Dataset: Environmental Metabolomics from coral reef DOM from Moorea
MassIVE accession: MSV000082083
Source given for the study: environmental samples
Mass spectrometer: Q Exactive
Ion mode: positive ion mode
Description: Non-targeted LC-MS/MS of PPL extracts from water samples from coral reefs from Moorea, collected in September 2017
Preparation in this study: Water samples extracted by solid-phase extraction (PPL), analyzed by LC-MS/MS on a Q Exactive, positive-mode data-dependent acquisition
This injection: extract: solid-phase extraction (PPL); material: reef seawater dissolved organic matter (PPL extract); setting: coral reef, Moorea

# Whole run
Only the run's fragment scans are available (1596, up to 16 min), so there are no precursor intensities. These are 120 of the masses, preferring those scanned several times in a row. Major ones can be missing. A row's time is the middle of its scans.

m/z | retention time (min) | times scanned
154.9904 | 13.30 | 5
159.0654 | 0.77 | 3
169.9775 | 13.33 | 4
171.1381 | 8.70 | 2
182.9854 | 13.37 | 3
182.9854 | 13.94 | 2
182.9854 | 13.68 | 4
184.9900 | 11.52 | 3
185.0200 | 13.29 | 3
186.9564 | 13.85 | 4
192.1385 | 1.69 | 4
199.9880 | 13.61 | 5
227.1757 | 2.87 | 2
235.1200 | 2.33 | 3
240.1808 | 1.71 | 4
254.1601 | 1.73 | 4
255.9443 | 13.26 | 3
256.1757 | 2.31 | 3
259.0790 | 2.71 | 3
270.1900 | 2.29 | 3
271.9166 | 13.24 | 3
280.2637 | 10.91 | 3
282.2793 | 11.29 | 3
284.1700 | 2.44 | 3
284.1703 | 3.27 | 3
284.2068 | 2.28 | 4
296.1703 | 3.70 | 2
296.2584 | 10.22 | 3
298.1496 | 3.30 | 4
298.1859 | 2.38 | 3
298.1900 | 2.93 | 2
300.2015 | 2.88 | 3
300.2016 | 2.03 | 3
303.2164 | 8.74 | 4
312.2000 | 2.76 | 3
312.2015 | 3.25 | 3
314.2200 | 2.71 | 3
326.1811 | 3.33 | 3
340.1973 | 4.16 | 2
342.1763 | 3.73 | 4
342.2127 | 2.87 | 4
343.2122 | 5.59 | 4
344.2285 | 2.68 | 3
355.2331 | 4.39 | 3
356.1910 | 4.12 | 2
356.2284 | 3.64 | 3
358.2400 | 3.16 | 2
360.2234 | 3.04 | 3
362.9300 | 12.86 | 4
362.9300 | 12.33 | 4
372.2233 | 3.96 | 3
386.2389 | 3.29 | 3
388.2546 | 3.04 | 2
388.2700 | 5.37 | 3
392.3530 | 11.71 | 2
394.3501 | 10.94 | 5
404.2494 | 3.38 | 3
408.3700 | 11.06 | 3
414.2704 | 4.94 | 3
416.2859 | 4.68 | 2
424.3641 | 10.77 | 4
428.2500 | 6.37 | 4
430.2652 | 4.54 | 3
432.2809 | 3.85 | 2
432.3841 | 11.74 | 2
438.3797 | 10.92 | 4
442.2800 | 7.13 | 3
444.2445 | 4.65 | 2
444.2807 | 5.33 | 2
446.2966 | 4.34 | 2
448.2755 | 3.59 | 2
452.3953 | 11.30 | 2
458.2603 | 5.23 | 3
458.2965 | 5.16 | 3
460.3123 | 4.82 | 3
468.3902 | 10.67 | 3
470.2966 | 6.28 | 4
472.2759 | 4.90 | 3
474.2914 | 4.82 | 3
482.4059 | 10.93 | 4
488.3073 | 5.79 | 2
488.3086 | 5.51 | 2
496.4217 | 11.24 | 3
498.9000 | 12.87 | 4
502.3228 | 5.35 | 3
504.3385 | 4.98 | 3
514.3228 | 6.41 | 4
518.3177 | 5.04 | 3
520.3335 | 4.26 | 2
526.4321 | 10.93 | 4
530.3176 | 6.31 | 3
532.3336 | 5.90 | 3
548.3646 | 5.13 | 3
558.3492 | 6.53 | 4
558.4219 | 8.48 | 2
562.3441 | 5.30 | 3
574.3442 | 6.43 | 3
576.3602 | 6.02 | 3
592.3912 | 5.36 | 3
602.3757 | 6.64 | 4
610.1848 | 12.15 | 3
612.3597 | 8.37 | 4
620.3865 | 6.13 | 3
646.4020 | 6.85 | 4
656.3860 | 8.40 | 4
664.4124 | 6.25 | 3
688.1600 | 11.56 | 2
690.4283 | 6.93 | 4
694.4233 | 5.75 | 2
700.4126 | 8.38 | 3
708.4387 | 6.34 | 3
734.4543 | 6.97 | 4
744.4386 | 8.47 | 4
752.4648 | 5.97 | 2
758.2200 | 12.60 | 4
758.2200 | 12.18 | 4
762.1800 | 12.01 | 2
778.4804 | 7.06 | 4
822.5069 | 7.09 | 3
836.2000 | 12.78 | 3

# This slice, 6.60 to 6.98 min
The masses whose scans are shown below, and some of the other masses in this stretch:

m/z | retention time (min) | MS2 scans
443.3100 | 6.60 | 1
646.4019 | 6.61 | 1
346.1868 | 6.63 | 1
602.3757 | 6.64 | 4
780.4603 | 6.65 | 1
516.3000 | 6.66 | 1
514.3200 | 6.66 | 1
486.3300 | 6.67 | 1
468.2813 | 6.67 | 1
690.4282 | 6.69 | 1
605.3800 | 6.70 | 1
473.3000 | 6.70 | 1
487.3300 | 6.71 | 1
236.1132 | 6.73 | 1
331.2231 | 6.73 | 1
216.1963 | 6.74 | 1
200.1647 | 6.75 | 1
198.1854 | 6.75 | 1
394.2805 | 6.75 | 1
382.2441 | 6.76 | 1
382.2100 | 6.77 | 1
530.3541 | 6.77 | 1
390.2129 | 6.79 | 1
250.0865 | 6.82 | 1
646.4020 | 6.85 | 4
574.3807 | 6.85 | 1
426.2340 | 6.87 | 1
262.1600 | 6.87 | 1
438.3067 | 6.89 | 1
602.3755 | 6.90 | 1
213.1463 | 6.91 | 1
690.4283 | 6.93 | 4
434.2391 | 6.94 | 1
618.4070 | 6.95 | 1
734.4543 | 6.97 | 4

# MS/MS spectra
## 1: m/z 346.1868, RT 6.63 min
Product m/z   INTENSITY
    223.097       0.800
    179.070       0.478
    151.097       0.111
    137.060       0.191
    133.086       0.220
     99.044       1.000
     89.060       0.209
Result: Likely formula C16H24O7 ([M+NH4]+, ion C16H28NO7+).
Annotated peaks:
179.070 = C10H11O3+
151.097 = C6H15O4+
137.060 = C8H9O2+
99.044 = C5H7O2+
89.060 = C4H9O2+
Ranked candidates for C16H24O7 [M+NH4]+:
COc1ccc(OCCC(=O)OCCOCCOCCO)cc1 (in silico) (0.13)
none of these (0.87)

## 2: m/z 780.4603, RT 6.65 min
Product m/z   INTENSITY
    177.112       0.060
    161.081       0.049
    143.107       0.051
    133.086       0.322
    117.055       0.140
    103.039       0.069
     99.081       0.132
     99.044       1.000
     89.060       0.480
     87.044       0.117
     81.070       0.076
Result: By mass alone: 143.107 C8H15O2+, 117.055 C5H9O3+, 103.039 C4H7O3+, 99.081 C6H11O+, 99.044 C5H7O2+, 89.060 C4H9O2+, 87.044 C4H7O2+, 81.070 C6H9+.

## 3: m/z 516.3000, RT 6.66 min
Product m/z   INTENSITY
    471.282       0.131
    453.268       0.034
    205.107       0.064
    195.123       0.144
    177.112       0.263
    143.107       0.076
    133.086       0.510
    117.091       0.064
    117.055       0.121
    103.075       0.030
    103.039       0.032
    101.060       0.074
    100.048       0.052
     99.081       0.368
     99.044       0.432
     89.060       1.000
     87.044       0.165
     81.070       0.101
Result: Best ion formula, uncertain: C26H46NO7S+.
Annotated peaks:
205.107 = C9H17O5+
195.123 = C8H19O5+
143.107 = C8H15O2+
117.091 = C6H13O2+
117.055 = C5H9O3+
101.060 = C5H9O2+
99.081 = C6H11O+
99.044 = C5H7O2+
87.044 = C4H7O2+
81.070 = C6H9+

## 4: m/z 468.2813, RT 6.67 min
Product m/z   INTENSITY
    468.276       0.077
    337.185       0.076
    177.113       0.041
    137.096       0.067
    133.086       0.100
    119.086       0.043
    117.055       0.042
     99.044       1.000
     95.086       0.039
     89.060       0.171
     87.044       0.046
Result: Best ion formula, uncertain: C21H42NO10+.
Annotated peaks:
468.276 = C21H42NO10+ precursor
337.185 = C15H29O8+
137.096 = C9H13O+
119.086 = C9H11+
117.055 = C5H9O3+
99.044 = C5H7O2+
89.060 = C4H9O2+
87.044 = C4H7O2+

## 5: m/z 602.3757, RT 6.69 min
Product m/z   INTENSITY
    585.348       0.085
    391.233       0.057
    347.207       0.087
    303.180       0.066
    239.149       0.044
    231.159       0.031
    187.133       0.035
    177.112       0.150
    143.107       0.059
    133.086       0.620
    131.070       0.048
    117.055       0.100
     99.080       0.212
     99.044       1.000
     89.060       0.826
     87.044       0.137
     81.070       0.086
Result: Likely formula C27H52O13 ([M+NH4]+, ion C27H56NO13+).
Annotated peaks:
585.348 = C27H53O13+ (NH3 lost)
303.180 = C15H27O6+
239.149 = C10H23O6+
143.107 = C8H15O2+
131.070 = C6H11O3+
117.055 = C5H9O3+
99.080 = C6H11O+
99.044 = C5H7O2+
89.060 = C4H9O2+
87.044 = C4H7O2+
81.070 = C6H9+

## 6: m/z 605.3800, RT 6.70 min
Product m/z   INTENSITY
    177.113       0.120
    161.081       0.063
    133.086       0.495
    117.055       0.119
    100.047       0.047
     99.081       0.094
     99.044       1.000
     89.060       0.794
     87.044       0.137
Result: By mass alone: 117.055 C5H9O3+, 99.081 C6H11O+, 99.044 C5H7O2+, 89.060 C4H9O2+, 87.044 C4H7O2+.

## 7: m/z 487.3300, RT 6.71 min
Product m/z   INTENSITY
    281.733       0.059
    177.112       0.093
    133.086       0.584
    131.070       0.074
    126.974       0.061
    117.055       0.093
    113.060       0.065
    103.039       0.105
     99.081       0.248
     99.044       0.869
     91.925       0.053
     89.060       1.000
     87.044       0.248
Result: Ranked ion formulas (unconfirmed): C25H48N2O5P+ 0.14. By mass alone: 131.070 C6H11O3+, 117.055 C5H9O3+, 113.060 C6H9O2+, 103.039 C4H7O3+, 99.081 C6H11O+, 99.044 C5H7O2+, 89.060 C4H9O2+, 87.044 C4H7O2+.

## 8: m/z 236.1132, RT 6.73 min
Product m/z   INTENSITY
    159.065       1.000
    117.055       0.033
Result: The ion is C9H18NO6+.
Annotated peaks:
159.065 = C7H11O4+ (C2H7NO2 lost)
Ranked candidates for C9H14O6 [M+NH4]+:
triacetin, CC(=O)OCC(COC(C)=O)OC(C)=O (0.32)
none of these (0.68)

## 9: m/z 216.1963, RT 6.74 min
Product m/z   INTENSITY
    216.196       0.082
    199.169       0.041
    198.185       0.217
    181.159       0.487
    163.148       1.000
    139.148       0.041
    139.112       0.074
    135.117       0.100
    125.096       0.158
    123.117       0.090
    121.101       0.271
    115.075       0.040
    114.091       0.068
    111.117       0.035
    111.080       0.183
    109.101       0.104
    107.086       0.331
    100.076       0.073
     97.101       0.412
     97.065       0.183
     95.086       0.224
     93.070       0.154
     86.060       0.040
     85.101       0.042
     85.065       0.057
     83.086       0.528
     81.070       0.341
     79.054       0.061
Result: The ion is C12H26NO2+.
Annotated peaks:
216.196 = C12H26NO2+ precursor
199.169 = C12H23O2+ (NH3 lost)
198.185 = C12H24NO+ (H2O lost)
181.159 = C12H21O+ (H2O + NH3 lost)
163.148 = C12H19+ (2 H2O + NH3 lost)
139.148 = C10H19+ (C2H7NO2 lost)
139.112 = C9H15O+
135.117 = C10H15+
123.117 = C9H15+
121.101 = C9H13+
115.075 = C6H11O2+
114.091 = C6H12NO+
111.080 = C7H11O+
109.101 = C8H13+
107.086 = C8H11+
100.076 = C5H10NO+
97.101 = C7H13+
97.065 = C6H9O+
95.086 = C7H11+
93.070 = C7H9+
86.060 = C4H8NO+
85.101 = C6H13+
85.065 = C5H9O+
83.086 = C6H11+
81.070 = C6H9+
79.054 = C6H7+

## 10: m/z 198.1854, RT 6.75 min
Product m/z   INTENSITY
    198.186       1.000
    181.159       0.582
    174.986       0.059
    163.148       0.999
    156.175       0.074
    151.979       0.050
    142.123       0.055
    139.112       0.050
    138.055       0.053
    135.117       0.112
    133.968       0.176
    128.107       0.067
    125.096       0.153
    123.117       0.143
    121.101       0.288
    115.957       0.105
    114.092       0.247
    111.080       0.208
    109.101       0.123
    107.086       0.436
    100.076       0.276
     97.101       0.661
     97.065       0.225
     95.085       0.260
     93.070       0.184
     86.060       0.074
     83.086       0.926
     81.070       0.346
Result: The ion is C12H24NO+.
Annotated peaks:
198.186 = C12H24NO+ precursor
181.159 = C12H21O+ (NH3 lost)
163.148 = C12H19+ (H2O + NH3 lost)
156.175 = C10H22N+ (C2H2O lost)
142.123 = C8H16NO+ (C4H8 lost)
139.112 = C9H15O+ (C3H9N lost)
135.117 = C10H15+
128.107 = C7H14NO+ (C5H10 lost)
125.096 = C8H13O+ (C4H11N lost)
123.117 = C9H15+ (C3H9NO lost)
121.101 = C9H13+
114.092 = C6H12NO+ (C6H12 lost)
111.080 = C7H11O+ (C5H13N lost)
109.101 = C8H13+ (C4H11NO lost)
107.086 = C8H11+
100.076 = C5H10NO+ (C7H14 lost)
97.101 = C7H13+
97.065 = C6H9O+
95.085 = C7H11+
93.070 = C7H9+
86.060 = C4H8NO+
83.086 = C6H11+
81.070 = C6H9+

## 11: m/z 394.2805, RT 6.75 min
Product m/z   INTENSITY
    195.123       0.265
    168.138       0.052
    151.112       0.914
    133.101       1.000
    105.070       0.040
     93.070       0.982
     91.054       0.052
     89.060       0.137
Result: Best ion formula, uncertain: C19H40NO7+. This ion alone may not settle the call.
Annotated peaks:
195.123 = C8H19O5+
168.138 = C10H18NO+
151.112 = C10H15O+
105.070 = C8H9+
93.070 = C7H9+
91.054 = C7H7+
89.060 = C4H9O2+

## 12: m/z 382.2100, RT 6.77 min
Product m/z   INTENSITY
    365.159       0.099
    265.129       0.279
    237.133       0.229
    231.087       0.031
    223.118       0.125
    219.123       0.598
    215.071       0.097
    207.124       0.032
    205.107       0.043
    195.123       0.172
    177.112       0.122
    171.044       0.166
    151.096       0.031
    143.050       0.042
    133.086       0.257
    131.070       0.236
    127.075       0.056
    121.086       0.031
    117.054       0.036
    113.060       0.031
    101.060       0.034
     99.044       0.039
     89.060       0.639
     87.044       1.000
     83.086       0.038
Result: By mass alone: 131.070 C6H11O3+, 127.075 C7H11O2+, 89.060 C4H9O2+, 87.044 C4H7O2+.

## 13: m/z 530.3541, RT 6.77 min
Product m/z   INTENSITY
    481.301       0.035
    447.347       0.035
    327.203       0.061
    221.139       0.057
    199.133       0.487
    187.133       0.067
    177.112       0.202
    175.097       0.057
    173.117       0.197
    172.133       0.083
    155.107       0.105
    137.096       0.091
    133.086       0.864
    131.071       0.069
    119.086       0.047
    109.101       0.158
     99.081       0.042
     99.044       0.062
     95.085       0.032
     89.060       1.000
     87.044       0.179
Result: Likely formula C24H48O11 ([M+NH4]+, ion C24H52NO11+).
Annotated peaks:
327.203 = C14H31O8+
221.139 = C10H21O5+
199.133 = C11H19O3+
187.133 = C10H19O3+
175.097 = C8H15O4+
173.117 = C9H17O3+
172.133 = C9H18NO2+
155.107 = C9H15O2+
137.096 = C9H13O+
131.071 = C6H11O3+
119.086 = C9H11+
109.101 = C8H13+
99.081 = C6H11O+
99.044 = C5H7O2+
89.060 = C4H9O2+
87.044 = C4H7O2+

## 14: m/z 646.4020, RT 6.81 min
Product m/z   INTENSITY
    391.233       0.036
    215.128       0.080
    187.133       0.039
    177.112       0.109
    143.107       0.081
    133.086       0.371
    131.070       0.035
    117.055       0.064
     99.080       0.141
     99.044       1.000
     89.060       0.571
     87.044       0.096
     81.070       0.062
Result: Likely formula C29H56O14 ([M+NH4]+, ion C29H60NO14+).
Annotated peaks:
215.128 = C11H19O4+
143.107 = C8H15O2+
117.055 = C5H9O3+
99.080 = C6H11O+
99.044 = C5H7O2+
89.060 = C4H9O2+
87.044 = C4H7O2+
81.070 = C6H9+
Ranked candidates for C29H56O14 [M+NH4]+:
C#CCOCCOCCOCCOCCOCCOCCOCCOCCOCCOCCOCCOCCOCCO (0.21)
none of these (0.79)

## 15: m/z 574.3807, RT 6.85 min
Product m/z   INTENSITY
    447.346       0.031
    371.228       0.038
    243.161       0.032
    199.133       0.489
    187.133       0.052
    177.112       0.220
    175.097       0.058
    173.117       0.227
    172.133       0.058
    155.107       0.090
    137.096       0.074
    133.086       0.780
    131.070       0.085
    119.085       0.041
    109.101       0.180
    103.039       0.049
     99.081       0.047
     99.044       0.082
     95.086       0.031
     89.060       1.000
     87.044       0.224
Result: Likely formula C26H52O12 ([M+NH4]+, ion C26H56NO12+).
Annotated peaks:
199.133 = C11H19O3+
187.133 = C10H19O3+
175.097 = C8H15O4+
173.117 = C9H17O3+
172.133 = C9H18NO2+
155.107 = C9H15O2+
137.096 = C9H13O+
131.070 = C6H11O3+
119.085 = C9H11+
109.101 = C8H13+
103.039 = C4H7O3+
99.081 = C6H11O+
99.044 = C5H7O2+
89.060 = C4H9O2+
87.044 = C4H7O2+

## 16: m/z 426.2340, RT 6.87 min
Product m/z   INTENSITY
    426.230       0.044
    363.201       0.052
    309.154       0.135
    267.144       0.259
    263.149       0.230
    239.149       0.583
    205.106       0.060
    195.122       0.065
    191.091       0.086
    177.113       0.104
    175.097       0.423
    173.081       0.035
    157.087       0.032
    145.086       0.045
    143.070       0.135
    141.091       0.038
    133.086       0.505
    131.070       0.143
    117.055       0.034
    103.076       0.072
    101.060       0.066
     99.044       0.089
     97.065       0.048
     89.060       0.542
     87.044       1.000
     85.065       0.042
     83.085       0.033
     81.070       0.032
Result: Best ion formula, uncertain: C18H36NO10+.
Annotated peaks:
426.230 = C18H36NO10+ precursor
363.201 = C17H31O8+ (CH5NO2 lost)
309.154 = C13H25O8+
267.144 = C11H23O7+
263.149 = C12H23O6+
239.149 = C10H23O6+
205.106 = C9H17O5+
195.122 = C8H19O5+
191.091 = C8H15O5+
175.097 = C8H15O4+
145.086 = C7H13O3+
143.070 = C7H11O3+
131.070 = C6H11O3+
103.076 = C5H11O2+
101.060 = C5H9O2+
99.044 = C5H7O2+
97.065 = C6H9O+
89.060 = C4H9O2+
87.044 = C4H7O2+
85.065 = C5H9O+

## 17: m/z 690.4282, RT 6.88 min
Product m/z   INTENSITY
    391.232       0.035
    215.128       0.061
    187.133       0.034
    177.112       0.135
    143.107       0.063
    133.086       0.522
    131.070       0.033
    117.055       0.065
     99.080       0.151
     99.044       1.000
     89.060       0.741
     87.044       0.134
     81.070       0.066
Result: Likely formula C31H60O15 ([M+NH4]+, ion C31H64NO15+). Likely class: Organooxygen compounds.
Annotated peaks:
215.128 = C11H19O4+
143.107 = C8H15O2+
117.055 = C5H9O3+
99.080 = C6H11O+
99.044 = C5H7O2+
89.060 = C4H9O2+
87.044 = C4H7O2+
81.070 = C6H9+
Ranked candidates for C31H60O15 [M+NH4]+:
C#CCOCCOCCOCCOCCOCCOCCOCCOCCOCCOCCOCCOCCOCCOCCO (0.19)
C=CC(=O)OCCOCCOCCOCCOCCOCCOCCOCCOCCOCCOCCOCCOCCOCC (0.06)
none of these (0.75)

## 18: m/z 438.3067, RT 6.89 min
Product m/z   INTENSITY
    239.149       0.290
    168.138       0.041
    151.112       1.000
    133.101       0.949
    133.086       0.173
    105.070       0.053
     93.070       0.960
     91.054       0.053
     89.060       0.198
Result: Best ion formula, uncertain: C21H44NO8+. This ion alone may not settle the call.
Annotated peaks:
239.149 = C10H23O6+
168.138 = C10H18NO+
151.112 = C10H15O+
105.070 = C8H9+
93.070 = C7H9+
91.054 = C7H7+
89.060 = C4H9O2+

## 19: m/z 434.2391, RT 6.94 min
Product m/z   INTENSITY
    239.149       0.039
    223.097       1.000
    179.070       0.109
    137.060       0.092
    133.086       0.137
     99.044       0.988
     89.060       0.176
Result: Likely formula C20H32O9 ([M+NH4]+, ion C20H36NO9+).
Annotated peaks:
223.097 = C12H15O4+
179.070 = C10H11O3+
137.060 = C8H9O2+
99.044 = C5H7O2+
89.060 = C4H9O2+

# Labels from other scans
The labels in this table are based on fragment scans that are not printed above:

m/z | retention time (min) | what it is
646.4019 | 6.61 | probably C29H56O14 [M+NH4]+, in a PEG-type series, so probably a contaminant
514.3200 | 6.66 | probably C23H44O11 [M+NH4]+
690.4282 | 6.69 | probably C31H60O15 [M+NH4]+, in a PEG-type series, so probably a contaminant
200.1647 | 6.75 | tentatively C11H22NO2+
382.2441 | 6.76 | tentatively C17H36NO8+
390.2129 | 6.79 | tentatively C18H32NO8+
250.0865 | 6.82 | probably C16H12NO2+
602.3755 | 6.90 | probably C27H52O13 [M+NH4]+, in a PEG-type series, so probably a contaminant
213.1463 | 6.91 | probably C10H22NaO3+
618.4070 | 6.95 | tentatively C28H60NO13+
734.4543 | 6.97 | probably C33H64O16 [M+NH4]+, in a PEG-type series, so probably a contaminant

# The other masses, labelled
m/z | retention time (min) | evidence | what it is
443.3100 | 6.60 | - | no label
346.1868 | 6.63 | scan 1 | probably C16H24O7 [M+NH4]+
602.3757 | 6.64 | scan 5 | probably C27H52O13 [M+NH4]+, in a PEG-type series, so probably a contaminant
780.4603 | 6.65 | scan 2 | no label
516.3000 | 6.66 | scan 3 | tentatively C26H46NO7S+
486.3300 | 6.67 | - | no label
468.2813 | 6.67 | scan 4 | tentatively C21H42NO10+
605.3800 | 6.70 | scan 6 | no label
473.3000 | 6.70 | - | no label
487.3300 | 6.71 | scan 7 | no label
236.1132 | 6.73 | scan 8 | C9H18NO6+
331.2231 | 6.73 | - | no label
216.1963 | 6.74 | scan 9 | C12H26NO2+
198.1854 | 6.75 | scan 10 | C12H24NO+
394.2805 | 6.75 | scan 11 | tentatively C19H40NO7+
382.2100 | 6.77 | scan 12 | no label
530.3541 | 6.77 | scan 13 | probably C24H48O11 [M+NH4]+
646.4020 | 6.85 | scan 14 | probably C29H56O14 [M+NH4]+, in a PEG-type series, so probably a contaminant
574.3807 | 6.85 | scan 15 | probably C26H52O12 [M+NH4]+
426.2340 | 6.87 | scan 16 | tentatively C18H36NO10+
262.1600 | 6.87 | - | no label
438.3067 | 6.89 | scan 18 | tentatively C21H44NO8+
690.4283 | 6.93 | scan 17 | probably C31H60O15 [M+NH4]+, in a PEG-type series, so probably a contaminant
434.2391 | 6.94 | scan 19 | probably C20H32O9 [M+NH4]+